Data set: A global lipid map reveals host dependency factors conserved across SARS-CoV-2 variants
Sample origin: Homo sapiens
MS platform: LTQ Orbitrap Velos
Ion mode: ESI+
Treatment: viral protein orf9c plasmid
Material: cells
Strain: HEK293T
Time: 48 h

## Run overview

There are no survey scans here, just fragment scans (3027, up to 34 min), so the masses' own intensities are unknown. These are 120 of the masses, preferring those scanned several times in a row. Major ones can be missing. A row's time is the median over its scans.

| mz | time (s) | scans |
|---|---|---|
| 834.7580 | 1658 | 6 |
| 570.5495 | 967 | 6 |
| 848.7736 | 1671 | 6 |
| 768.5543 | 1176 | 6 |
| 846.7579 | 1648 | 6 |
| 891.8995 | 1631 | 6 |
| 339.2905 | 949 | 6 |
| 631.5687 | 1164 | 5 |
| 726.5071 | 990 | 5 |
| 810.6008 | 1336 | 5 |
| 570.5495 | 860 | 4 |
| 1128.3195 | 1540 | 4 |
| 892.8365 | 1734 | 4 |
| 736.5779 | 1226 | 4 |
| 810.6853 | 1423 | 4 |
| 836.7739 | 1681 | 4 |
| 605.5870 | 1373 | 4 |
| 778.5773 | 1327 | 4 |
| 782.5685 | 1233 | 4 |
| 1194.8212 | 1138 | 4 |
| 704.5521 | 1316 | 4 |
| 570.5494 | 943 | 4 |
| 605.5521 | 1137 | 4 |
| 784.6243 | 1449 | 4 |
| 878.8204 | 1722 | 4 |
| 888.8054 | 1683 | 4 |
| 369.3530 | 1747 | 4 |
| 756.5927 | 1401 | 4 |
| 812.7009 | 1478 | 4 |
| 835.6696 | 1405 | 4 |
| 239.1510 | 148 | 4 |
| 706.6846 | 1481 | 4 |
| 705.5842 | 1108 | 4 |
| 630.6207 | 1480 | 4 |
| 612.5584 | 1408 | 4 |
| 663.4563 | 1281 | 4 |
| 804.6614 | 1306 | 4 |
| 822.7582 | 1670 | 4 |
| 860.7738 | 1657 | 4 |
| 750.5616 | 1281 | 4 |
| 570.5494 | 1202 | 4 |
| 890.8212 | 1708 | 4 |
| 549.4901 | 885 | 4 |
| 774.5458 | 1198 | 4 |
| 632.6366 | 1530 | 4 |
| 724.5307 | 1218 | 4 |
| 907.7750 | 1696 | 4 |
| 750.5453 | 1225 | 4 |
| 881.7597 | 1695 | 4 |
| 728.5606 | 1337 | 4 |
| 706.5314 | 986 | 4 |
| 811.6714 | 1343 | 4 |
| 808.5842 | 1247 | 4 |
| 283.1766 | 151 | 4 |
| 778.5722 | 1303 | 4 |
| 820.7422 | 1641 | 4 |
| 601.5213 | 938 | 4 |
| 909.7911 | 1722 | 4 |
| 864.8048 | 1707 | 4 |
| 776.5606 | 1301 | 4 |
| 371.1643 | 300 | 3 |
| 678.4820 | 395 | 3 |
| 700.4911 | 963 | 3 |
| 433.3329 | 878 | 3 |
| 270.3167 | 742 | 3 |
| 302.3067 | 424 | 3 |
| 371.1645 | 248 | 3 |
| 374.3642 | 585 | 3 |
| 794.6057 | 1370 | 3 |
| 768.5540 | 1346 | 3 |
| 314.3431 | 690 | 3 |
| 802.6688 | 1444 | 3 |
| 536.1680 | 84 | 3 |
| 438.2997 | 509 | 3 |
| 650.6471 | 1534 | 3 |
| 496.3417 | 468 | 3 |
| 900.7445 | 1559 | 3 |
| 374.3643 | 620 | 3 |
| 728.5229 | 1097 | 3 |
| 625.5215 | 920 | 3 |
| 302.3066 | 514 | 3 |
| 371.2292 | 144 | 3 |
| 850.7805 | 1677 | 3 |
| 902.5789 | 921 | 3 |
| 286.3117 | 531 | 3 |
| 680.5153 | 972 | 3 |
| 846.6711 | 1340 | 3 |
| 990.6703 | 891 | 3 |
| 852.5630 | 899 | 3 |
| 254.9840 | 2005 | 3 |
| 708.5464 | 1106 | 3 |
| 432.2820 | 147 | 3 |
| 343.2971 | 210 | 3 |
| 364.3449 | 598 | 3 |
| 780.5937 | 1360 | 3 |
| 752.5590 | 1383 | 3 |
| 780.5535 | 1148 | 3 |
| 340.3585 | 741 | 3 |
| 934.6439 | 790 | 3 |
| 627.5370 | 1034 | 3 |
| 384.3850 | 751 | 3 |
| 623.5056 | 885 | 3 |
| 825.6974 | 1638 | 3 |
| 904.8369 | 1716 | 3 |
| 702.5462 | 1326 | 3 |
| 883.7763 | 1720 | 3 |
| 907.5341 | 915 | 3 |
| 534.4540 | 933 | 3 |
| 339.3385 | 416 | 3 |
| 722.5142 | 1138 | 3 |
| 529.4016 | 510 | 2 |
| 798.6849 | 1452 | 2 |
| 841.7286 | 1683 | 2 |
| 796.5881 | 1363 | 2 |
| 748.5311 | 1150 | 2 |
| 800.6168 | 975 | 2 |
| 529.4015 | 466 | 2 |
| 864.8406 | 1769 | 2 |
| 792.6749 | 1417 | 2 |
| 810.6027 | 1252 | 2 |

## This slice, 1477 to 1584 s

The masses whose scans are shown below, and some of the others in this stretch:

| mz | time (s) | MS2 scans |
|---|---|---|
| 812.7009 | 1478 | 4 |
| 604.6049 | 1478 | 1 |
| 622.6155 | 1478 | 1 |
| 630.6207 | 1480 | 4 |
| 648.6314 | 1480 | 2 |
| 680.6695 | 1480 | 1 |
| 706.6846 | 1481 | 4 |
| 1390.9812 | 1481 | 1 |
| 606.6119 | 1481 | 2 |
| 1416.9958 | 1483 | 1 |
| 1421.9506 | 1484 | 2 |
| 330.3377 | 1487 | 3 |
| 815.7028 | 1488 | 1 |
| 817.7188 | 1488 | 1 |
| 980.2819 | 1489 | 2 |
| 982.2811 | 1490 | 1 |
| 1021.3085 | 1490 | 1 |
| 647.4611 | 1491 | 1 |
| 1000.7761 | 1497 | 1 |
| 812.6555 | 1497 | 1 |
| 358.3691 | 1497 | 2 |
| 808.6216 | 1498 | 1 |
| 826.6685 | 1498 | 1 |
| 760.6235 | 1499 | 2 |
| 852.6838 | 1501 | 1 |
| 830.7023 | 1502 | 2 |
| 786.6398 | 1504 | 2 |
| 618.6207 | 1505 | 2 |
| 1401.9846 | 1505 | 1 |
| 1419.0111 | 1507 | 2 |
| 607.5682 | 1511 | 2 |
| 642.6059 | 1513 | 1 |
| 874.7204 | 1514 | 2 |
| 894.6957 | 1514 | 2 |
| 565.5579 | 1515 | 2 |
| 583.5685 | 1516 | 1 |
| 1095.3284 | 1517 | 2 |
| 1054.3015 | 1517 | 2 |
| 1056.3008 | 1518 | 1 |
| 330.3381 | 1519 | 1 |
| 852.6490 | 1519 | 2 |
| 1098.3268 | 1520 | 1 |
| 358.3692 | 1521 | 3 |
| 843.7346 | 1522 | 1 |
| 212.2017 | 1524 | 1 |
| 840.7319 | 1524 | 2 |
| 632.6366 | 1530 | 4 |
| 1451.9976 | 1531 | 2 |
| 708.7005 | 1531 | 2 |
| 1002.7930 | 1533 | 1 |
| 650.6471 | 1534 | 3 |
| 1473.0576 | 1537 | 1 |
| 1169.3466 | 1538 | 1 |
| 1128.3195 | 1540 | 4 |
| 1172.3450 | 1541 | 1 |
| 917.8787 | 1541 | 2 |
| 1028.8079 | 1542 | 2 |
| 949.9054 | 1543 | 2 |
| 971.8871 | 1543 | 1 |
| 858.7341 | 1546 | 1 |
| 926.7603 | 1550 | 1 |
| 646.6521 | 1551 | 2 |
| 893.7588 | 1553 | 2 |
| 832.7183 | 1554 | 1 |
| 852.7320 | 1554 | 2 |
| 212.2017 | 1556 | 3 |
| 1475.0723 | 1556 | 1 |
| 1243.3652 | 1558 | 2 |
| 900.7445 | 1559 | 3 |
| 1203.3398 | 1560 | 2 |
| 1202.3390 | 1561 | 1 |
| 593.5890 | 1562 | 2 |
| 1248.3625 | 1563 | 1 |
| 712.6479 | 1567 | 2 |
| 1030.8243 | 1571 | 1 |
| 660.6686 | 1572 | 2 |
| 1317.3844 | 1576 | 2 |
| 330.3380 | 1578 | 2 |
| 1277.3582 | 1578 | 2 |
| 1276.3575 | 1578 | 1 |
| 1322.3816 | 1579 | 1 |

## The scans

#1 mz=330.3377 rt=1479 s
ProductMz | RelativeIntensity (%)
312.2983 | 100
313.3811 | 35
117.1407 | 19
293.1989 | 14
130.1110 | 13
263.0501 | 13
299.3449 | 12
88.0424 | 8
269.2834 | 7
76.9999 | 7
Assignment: Tentative composition C20H44NO2+. Much of the strong signal is not assigned to this ion.

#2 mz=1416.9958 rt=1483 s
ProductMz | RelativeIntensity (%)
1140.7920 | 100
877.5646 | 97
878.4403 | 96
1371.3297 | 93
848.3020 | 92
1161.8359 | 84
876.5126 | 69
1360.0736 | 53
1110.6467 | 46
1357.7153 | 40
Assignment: Tentative composition C77H144NO17P2+.

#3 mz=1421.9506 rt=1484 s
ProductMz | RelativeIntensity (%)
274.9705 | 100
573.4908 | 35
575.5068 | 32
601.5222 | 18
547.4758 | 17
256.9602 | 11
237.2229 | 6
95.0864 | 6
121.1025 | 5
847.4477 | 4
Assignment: A weak lead: CL 68:5, C77H140O17P2, [M+Na]+. This ion alone may not settle the call.
Peaks: m/z 95.0864 C7H11+ | m/z 121.1025 C9H13+ | m/z 237.2229 C16H29O+ | m/z 256.9602 C3H8NaO8P2+ | m/z 274.9705 C3H10NaO9P2+

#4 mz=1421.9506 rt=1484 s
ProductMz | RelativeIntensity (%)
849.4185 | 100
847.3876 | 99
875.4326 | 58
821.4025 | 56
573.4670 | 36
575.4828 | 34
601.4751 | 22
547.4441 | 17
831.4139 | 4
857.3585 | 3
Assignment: Tentative composition C77H140NaO17P2+. This ion alone may not settle the call. Much of the strong signal is not assigned to this ion.

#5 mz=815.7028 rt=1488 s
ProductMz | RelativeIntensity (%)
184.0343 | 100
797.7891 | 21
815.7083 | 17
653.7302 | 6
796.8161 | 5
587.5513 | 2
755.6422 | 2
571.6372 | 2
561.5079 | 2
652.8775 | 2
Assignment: Composition C47H96N2O6P+; not identified further. A better scan would help confirm this. Much of the strong signal is not assigned to this ion.

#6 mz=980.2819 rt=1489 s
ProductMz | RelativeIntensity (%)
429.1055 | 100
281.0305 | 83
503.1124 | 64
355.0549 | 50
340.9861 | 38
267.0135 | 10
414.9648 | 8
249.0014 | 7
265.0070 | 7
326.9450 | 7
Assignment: Likely siloxane background ion. A better scan would help confirm this.

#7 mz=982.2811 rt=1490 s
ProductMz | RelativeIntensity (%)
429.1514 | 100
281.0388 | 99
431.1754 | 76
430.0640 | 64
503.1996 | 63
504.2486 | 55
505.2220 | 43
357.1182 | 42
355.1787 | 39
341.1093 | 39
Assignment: Likely siloxane background ion. A better scan would help confirm this.

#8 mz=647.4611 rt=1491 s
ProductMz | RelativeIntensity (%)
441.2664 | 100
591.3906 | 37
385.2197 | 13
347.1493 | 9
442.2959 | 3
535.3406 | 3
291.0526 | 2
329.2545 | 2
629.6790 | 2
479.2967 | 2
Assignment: Composition C42H64O3P+; not identified further. A better scan would help confirm this. Much of the strong signal is not assigned to this ion.

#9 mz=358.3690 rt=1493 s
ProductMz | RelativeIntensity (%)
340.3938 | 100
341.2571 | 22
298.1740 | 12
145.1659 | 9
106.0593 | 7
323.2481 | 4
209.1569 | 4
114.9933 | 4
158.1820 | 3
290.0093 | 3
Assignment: Tentative composition C22H48NO2+.

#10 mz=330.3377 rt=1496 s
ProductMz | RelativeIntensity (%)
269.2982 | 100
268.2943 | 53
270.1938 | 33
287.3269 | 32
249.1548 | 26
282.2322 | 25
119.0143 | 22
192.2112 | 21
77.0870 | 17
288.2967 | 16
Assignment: Tentative composition C20H44NO2+. Much of the strong signal is not assigned to this ion.

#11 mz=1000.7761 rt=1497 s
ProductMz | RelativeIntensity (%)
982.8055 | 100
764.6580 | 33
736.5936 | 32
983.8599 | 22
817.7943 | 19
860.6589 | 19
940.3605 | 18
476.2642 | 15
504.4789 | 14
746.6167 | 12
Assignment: Tentative composition C60H107NO8P+. A better scan would help confirm this.

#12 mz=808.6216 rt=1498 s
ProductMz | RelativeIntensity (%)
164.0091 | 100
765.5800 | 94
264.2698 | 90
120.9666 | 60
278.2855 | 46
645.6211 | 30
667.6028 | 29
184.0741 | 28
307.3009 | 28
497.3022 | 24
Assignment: Composition C45H88NNaO7P+; not identified further. Likely class: Glycerophospholipids. This ion alone may not settle the call.
Peaks: m/z 164.0091 C2H8NNaO4P+ | m/z 264.2698 C18H34N+ | m/z 278.2855 C19H36N+ | m/z 307.3009 C21H39O+ | m/z 497.3022 C25H47NaO6P+ | m/z 645.6211 C43H81O3+ (C2H7NNaO4P lost) | m/z 667.6028 C43H80NaO3+ (C2H8NO4P lost) | m/z 765.5800 C43H83NaO7P+ (C2H5N lost)

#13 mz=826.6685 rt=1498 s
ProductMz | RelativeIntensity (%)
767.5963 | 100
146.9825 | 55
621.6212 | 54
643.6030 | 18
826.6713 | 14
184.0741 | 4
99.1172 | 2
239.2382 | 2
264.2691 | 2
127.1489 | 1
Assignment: C46H94NNaO7P+; most likely C46H94NO7P as [M+Na]+. No structure assigned. Likely class: Glycerophospholipids.
Peaks: m/z 146.9825 C2H5NaO4P+ | m/z 621.6212 C41H81O3+ | m/z 767.5963 C43H85NaO7P+ (C3H9N lost) | m/z 826.6713 C46H94NNaO7P+ (precursor)

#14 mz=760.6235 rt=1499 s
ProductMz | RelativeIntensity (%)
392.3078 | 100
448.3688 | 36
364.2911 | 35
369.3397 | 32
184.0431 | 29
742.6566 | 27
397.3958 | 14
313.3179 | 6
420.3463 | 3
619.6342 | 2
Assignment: Likely the lipid PE O-38:1 (C43H86NO7P, [M+H]+).
Peaks: m/z 369.3397 C26H43N+•

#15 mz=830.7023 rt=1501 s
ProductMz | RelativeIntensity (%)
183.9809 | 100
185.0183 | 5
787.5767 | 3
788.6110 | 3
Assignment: Tentative composition C48H97NO7P+.

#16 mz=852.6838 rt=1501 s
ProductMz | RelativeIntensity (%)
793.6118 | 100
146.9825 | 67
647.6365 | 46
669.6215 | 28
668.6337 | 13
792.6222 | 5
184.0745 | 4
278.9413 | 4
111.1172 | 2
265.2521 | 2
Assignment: C48H96NNaO7P+; most likely C48H96NO7P as [M+Na]+. No structure assigned. Likely class: Glycerophospholipids.
Peaks: m/z 146.9825 C2H5NaO4P+ | m/z 647.6365 C43H83O3+ | m/z 668.6337 C43H83NNaO2+ (C5H13O5P lost) | m/z 669.6215 C45H81O3+ | m/z 793.6118 C45H87NaO7P+ (C3H9N lost)

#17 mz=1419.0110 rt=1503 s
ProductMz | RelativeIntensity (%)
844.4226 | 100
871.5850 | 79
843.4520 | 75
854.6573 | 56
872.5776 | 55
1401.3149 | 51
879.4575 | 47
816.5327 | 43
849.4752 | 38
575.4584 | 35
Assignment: Tentative composition C77H146NO17P2+. Much of the strong signal is not assigned to this ion.

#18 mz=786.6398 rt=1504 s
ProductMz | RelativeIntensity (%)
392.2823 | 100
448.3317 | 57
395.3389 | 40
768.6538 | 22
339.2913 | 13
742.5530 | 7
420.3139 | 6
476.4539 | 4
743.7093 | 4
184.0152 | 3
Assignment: Tentative composition C45H89NO7P+. A better scan would help confirm this.
Peaks: m/z 339.2913 C21H39O3+ | m/z 392.2823 C23H38NO4+ | m/z 420.3139 C25H42NO4+

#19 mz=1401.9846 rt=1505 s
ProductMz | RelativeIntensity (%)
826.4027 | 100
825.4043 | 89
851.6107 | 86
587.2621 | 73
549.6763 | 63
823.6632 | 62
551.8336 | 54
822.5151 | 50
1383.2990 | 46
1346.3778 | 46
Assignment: Tentative composition C77H143O17P2+. This ion alone may not settle the call. Much of the strong signal is not assigned to this ion.

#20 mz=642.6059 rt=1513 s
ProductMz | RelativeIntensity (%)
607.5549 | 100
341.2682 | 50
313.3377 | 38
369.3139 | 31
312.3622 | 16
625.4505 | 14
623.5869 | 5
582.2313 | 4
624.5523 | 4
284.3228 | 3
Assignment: Composition C39H80NO5+; not identified further.

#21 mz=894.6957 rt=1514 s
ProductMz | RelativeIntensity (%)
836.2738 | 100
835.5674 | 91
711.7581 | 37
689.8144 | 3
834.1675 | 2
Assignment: Tentative composition C50H98NNaO8P+. This ion alone may not settle the call. Much of the strong signal is not assigned to this ion.

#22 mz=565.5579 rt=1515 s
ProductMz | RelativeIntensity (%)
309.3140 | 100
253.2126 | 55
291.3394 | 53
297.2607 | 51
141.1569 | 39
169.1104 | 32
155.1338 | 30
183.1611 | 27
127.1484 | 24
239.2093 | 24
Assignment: Fragments with one fitting formula: 127.1484 C9H19+. Formula: undetermined. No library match.

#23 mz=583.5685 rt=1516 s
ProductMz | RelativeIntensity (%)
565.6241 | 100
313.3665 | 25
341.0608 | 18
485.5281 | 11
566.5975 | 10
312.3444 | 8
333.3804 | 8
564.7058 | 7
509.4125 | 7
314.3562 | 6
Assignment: Composition C37H75O4+; not identified further. A better scan would help confirm this. Much of the strong signal is not assigned to this ion.

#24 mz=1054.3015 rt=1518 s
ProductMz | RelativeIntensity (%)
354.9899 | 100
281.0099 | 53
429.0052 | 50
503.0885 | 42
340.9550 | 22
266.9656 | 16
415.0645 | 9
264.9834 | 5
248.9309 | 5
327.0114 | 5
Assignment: Likely siloxane background ion. A better scan would help confirm this.

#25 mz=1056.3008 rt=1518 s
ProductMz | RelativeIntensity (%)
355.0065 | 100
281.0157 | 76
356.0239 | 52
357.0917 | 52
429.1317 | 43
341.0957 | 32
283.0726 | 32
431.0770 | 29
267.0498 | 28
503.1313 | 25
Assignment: Likely siloxane background ion. A better scan would help confirm this.

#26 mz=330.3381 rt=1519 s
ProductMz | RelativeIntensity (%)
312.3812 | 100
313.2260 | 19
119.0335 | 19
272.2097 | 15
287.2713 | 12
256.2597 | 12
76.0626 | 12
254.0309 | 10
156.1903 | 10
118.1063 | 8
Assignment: Composition C20H44NO2+; not identified further. A better scan would help confirm this. Much of the strong signal is not assigned to this ion.

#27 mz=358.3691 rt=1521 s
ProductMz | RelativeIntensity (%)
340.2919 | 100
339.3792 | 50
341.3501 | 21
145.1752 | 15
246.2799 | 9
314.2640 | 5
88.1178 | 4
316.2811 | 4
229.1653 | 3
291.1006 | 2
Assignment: Tentative composition C22H48NO2+. Much of the strong signal is not assigned to this ion.

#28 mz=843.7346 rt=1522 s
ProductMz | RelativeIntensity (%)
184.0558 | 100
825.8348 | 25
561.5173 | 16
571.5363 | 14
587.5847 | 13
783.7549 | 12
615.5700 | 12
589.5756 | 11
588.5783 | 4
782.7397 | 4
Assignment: Tentative composition C49H100N2O6P+. A better scan would help confirm this.

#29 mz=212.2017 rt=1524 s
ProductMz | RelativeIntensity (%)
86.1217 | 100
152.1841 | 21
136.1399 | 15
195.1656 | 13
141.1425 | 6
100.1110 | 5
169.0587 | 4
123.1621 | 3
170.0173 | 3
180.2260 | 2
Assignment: Tentative composition C13H26NO+. Much of the strong signal is not assigned to this ion.

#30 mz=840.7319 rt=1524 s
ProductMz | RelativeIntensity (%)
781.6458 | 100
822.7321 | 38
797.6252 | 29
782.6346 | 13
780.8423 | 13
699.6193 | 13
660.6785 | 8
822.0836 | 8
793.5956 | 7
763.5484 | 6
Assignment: Tentative composition C50H98NO8+.

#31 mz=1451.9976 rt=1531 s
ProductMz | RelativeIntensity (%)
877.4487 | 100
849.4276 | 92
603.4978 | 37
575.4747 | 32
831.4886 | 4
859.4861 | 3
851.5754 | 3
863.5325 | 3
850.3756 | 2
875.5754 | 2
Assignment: Tentative composition C79H146NaO17P2+. A better scan would help confirm this. Much of the strong signal is not assigned to this ion.

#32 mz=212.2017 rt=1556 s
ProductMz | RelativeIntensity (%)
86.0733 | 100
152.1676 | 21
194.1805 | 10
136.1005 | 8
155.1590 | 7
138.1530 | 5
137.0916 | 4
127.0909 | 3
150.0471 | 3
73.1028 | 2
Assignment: Composition C13H26NO+; not identified further.

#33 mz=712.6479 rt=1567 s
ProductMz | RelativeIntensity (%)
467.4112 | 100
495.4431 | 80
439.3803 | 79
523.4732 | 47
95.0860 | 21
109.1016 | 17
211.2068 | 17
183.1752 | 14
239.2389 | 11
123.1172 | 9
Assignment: Level 3: TG 40:0 | C43H82O6 | [M+NH4]+.
Peaks: m/z 95.0860 C7H11+ | m/z 109.1016 C8H13+ | m/z 123.1172 C9H15+ | m/z 183.1752 C12H23O+ | m/z 211.2068 C14H27O+ | m/z 239.2389 C16H31O+ | m/z 439.3803 C27H51O4+ | m/z 467.4112 C29H55O4+ | m/z 495.4431 C31H59O4+ | m/z 523.4732 C33H63O4+ (C10H23NO2 lost)

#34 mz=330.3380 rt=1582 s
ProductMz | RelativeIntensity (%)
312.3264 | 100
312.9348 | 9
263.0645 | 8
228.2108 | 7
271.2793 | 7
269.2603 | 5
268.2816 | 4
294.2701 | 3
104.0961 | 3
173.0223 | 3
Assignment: Composition C20H44NO2+; not identified further.
Peaks: m/z 312.3264 C20H42NO+ (H2O lost)

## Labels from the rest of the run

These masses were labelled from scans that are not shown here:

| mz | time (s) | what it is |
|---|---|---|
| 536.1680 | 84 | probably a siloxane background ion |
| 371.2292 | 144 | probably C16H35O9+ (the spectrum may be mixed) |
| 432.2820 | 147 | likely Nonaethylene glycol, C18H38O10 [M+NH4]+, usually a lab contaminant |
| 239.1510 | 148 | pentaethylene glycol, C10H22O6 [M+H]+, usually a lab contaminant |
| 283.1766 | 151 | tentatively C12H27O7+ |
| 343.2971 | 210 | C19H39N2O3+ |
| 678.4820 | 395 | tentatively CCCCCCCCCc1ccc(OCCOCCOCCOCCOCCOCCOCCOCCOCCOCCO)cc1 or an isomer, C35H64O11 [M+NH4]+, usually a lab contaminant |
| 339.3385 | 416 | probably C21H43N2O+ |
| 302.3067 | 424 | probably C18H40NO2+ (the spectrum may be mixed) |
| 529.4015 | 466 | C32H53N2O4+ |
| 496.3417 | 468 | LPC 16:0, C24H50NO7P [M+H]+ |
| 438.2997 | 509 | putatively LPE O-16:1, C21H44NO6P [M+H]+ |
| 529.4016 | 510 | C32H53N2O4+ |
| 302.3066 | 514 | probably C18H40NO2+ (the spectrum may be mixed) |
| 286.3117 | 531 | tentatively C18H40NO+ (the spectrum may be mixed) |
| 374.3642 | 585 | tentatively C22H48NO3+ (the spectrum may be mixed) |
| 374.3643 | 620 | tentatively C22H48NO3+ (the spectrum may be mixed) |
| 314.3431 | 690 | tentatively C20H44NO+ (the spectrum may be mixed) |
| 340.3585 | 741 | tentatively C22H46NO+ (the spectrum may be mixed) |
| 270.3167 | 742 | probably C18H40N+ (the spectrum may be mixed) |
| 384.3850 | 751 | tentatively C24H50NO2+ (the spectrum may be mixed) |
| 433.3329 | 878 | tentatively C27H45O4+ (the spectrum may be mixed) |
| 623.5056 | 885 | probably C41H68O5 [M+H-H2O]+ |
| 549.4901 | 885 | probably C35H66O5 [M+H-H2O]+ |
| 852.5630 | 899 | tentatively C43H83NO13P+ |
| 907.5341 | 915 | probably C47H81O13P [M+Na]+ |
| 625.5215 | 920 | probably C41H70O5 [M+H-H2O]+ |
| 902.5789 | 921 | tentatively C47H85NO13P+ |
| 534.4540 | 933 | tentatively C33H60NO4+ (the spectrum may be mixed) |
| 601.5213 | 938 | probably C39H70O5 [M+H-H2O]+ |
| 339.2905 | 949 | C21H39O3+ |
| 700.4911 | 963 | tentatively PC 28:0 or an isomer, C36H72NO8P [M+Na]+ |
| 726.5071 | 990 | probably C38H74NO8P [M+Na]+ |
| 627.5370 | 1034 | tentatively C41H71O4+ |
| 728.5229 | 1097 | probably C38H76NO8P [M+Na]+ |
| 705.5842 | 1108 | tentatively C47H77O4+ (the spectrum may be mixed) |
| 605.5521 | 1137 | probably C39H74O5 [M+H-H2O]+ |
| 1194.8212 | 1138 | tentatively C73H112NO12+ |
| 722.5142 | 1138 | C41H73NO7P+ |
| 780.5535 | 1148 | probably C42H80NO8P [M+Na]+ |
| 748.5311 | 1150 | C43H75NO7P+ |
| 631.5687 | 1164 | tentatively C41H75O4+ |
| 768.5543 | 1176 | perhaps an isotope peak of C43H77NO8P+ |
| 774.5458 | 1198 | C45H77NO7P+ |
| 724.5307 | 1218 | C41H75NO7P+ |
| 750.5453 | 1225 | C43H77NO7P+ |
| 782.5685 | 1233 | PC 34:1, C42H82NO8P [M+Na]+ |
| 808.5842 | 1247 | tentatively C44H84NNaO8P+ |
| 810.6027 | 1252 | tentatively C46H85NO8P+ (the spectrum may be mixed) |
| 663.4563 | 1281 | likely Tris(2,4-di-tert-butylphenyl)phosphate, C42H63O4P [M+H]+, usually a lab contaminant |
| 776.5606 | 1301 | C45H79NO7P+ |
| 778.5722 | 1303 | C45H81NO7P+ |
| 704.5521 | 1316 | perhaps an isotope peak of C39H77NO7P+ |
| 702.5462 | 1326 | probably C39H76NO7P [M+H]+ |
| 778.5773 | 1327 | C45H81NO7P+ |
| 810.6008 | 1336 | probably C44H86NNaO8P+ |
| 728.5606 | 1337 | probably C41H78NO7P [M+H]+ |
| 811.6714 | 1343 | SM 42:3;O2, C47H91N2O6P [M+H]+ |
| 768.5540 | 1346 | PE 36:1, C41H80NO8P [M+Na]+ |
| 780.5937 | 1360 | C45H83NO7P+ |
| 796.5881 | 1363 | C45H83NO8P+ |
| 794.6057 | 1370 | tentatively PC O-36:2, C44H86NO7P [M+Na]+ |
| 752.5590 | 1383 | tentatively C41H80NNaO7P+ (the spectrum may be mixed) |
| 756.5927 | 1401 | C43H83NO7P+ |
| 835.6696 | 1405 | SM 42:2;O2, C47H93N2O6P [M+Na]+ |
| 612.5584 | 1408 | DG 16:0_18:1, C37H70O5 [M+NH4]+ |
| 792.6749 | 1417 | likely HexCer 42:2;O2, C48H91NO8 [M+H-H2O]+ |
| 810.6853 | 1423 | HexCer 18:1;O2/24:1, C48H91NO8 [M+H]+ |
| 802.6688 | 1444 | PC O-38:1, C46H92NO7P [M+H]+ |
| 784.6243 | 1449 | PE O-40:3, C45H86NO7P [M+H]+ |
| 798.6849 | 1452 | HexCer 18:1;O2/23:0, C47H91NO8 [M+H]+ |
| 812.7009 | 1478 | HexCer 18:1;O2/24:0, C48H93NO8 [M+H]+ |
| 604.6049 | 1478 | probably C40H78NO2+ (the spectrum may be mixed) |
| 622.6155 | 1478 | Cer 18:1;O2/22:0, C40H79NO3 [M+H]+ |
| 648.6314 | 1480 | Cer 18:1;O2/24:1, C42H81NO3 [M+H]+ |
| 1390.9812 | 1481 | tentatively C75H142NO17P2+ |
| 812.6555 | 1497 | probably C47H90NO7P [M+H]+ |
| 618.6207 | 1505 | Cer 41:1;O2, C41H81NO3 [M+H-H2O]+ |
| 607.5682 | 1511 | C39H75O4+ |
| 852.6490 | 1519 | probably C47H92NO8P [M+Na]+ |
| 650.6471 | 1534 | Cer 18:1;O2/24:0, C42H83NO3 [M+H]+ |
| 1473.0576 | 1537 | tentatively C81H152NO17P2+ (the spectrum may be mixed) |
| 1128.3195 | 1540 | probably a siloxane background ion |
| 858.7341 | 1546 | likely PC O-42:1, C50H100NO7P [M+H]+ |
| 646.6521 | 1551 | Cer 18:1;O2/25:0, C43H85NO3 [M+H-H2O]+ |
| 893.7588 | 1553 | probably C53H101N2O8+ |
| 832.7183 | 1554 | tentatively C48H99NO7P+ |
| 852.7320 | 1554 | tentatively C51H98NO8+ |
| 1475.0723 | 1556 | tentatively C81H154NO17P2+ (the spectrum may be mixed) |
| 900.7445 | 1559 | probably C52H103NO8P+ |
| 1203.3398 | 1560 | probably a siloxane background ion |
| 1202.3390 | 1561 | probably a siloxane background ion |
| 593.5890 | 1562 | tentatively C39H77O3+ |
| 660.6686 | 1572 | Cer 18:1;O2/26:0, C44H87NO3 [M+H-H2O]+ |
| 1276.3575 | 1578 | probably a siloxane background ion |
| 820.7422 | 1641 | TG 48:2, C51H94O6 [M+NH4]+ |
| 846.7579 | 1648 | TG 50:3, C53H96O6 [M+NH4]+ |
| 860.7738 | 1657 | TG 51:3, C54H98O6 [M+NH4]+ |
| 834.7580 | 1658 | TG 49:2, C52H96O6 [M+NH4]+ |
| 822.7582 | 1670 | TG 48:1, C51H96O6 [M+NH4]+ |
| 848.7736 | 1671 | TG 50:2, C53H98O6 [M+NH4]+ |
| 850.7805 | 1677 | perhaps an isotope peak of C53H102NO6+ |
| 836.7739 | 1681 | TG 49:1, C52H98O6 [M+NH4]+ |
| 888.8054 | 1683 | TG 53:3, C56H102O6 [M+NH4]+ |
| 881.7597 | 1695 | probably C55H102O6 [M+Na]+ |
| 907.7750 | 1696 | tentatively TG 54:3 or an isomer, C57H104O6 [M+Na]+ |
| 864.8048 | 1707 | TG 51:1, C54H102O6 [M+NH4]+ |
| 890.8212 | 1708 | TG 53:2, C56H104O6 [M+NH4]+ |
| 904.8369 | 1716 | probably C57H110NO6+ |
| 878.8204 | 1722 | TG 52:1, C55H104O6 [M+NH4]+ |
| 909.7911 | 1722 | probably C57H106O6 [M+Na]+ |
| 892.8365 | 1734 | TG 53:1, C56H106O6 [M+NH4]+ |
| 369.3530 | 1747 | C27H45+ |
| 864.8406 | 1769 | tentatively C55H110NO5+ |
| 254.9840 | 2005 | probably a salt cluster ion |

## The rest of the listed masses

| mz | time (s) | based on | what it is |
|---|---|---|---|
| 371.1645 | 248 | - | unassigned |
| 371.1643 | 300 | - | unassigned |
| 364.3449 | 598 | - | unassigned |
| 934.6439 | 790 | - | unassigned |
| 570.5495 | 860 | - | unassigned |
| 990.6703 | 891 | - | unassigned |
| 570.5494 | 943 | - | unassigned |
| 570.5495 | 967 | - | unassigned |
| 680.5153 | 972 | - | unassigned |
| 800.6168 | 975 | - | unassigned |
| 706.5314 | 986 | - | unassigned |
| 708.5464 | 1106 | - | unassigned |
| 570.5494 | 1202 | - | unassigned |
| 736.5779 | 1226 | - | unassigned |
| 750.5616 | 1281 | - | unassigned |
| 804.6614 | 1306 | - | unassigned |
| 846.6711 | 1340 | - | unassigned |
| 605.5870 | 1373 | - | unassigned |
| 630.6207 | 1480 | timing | probably [M+H-H2O]+ of the molecule that gives 648.6314 (Cer 18:1;O2/24:1) |
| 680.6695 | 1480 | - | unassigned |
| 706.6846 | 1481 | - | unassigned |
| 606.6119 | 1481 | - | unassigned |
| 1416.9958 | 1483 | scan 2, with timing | probably [M+NH4]+ of the molecule that gives 1421.9506 (tentatively CL 68:5) |
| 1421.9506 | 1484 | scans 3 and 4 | tentatively CL 68:5, C77H140O17P2 [M+Na]+ |
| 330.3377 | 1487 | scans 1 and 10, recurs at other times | tentatively C20H44NO2+ (the spectrum may be mixed) (perhaps background, or a peak's tail) |
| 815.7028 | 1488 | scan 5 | probably C47H96N2O6P+ (the spectrum may be mixed) |
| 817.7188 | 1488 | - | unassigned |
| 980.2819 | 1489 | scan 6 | probably a siloxane background ion |
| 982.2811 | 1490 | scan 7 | probably a siloxane background ion |
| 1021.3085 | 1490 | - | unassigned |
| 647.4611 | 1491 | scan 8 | probably C42H64O3P+ (the spectrum may be mixed) |
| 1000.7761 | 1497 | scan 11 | tentatively C60H107NO8P+ |
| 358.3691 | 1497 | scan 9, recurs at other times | tentatively C22H48NO2+ (perhaps background, or a peak's tail) |
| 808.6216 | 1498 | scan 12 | probably C45H88NNaO7P+ |
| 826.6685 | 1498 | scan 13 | probably C46H94NO7P [M+Na]+ |
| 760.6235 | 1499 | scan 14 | likely PE O-38:1, C43H86NO7P [M+H]+ |
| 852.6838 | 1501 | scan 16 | probably C48H96NO7P [M+Na]+ |
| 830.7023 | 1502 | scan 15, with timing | probably [M+H]+ of the molecule that gives 852.6838 (C48H96NO7P) |
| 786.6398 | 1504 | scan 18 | tentatively C45H89NO7P+ |
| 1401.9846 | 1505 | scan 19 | tentatively C77H143O17P2+ (the spectrum may be mixed) |
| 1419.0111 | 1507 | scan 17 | tentatively C77H146NO17P2+ (the spectrum may be mixed) |
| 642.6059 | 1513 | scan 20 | probably C39H80NO5+ |
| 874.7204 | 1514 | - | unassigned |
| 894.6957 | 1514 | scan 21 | tentatively C50H98NNaO8P+ (the spectrum may be mixed) |
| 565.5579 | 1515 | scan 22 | unassigned |
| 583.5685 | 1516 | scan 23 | probably C37H75O4+ (the spectrum may be mixed) |
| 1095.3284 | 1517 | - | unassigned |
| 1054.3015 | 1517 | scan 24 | probably a siloxane background ion |
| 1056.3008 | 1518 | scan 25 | probably a siloxane background ion |
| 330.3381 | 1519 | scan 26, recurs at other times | probably C20H44NO2+ (the spectrum may be mixed) (perhaps background, or a peak's tail) |
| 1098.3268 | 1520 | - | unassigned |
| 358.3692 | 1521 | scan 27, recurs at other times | tentatively C22H48NO2+ (the spectrum may be mixed) (perhaps background, or a peak's tail) |
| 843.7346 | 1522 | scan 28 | tentatively C49H100N2O6P+ |
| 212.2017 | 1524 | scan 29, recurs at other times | tentatively C13H26NO+ (the spectrum may be mixed) (perhaps background, or a peak's tail) |
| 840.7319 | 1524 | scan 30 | tentatively C50H98NO8+ |
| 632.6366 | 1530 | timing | probably [M+H-H2O]+ of the molecule that gives 650.6471 (Cer 18:1;O2/24:0) |
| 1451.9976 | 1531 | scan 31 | tentatively C79H146NaO17P2+ (the spectrum may be mixed) |
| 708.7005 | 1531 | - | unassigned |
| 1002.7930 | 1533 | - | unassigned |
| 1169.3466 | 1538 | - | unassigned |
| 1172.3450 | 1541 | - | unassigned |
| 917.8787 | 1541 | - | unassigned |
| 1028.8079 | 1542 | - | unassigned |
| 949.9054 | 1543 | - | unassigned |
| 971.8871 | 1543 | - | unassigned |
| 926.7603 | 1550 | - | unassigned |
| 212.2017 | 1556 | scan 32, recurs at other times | C13H26NO+ (perhaps background, or a peak's tail) |
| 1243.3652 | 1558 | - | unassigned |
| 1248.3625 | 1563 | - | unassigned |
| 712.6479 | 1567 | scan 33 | TG 40:0, C43H82O6 [M+NH4]+ |
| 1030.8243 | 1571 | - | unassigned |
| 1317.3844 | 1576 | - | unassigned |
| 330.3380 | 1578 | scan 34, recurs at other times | C20H44NO2+ (perhaps background, or a peak's tail) |
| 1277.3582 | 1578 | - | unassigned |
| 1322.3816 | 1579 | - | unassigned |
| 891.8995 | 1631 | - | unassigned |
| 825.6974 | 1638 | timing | probably [M+Na]+ of the molecule that gives 820.7422 (TG 48:2) |
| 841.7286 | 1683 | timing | probably [M+Na]+ of the molecule that gives 836.7739 (TG 49:1) |
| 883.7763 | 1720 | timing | probably [M+Na]+ of the molecule that gives 878.8204 (TG 52:1) |

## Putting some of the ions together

- At 1480 s, 2 masses probably come from one molecule, Cer 18:1;O2/24:1 (C42H81NO3): 648.6314 [M+H]+ and 630.6207 [M+H-H2O]+.
- At 1484 s, 2 masses probably come from one molecule, tentatively CL 68:5 (C77H140O17P2): 1421.9506 [M+Na]+ and 1416.9958 [M+NH4]+.
- At 1501 s, 2 masses probably come from one molecule, C48H96NO7P: 852.6838 [M+Na]+ and 830.7023 [M+H]+.
- At 1534 s, 2 masses probably come from one molecule, Cer 18:1;O2/24:0 (C42H83NO3): 650.6471 [M+H]+ and 632.6366 [M+H-H2O]+.
- At 1641 s, 2 masses probably come from one molecule, TG 48:2 (C51H94O6): 820.7422 [M+NH4]+ and 825.6974 [M+Na]+.
- At 1681 s, 2 masses probably come from one molecule, TG 49:1 (C52H98O6): 836.7739 [M+NH4]+ and 841.7286 [M+Na]+.
- At 1722 s, 2 masses probably come from one molecule, TG 52:1 (C55H104O6): 878.8204 [M+NH4]+ and 883.7763 [M+Na]+.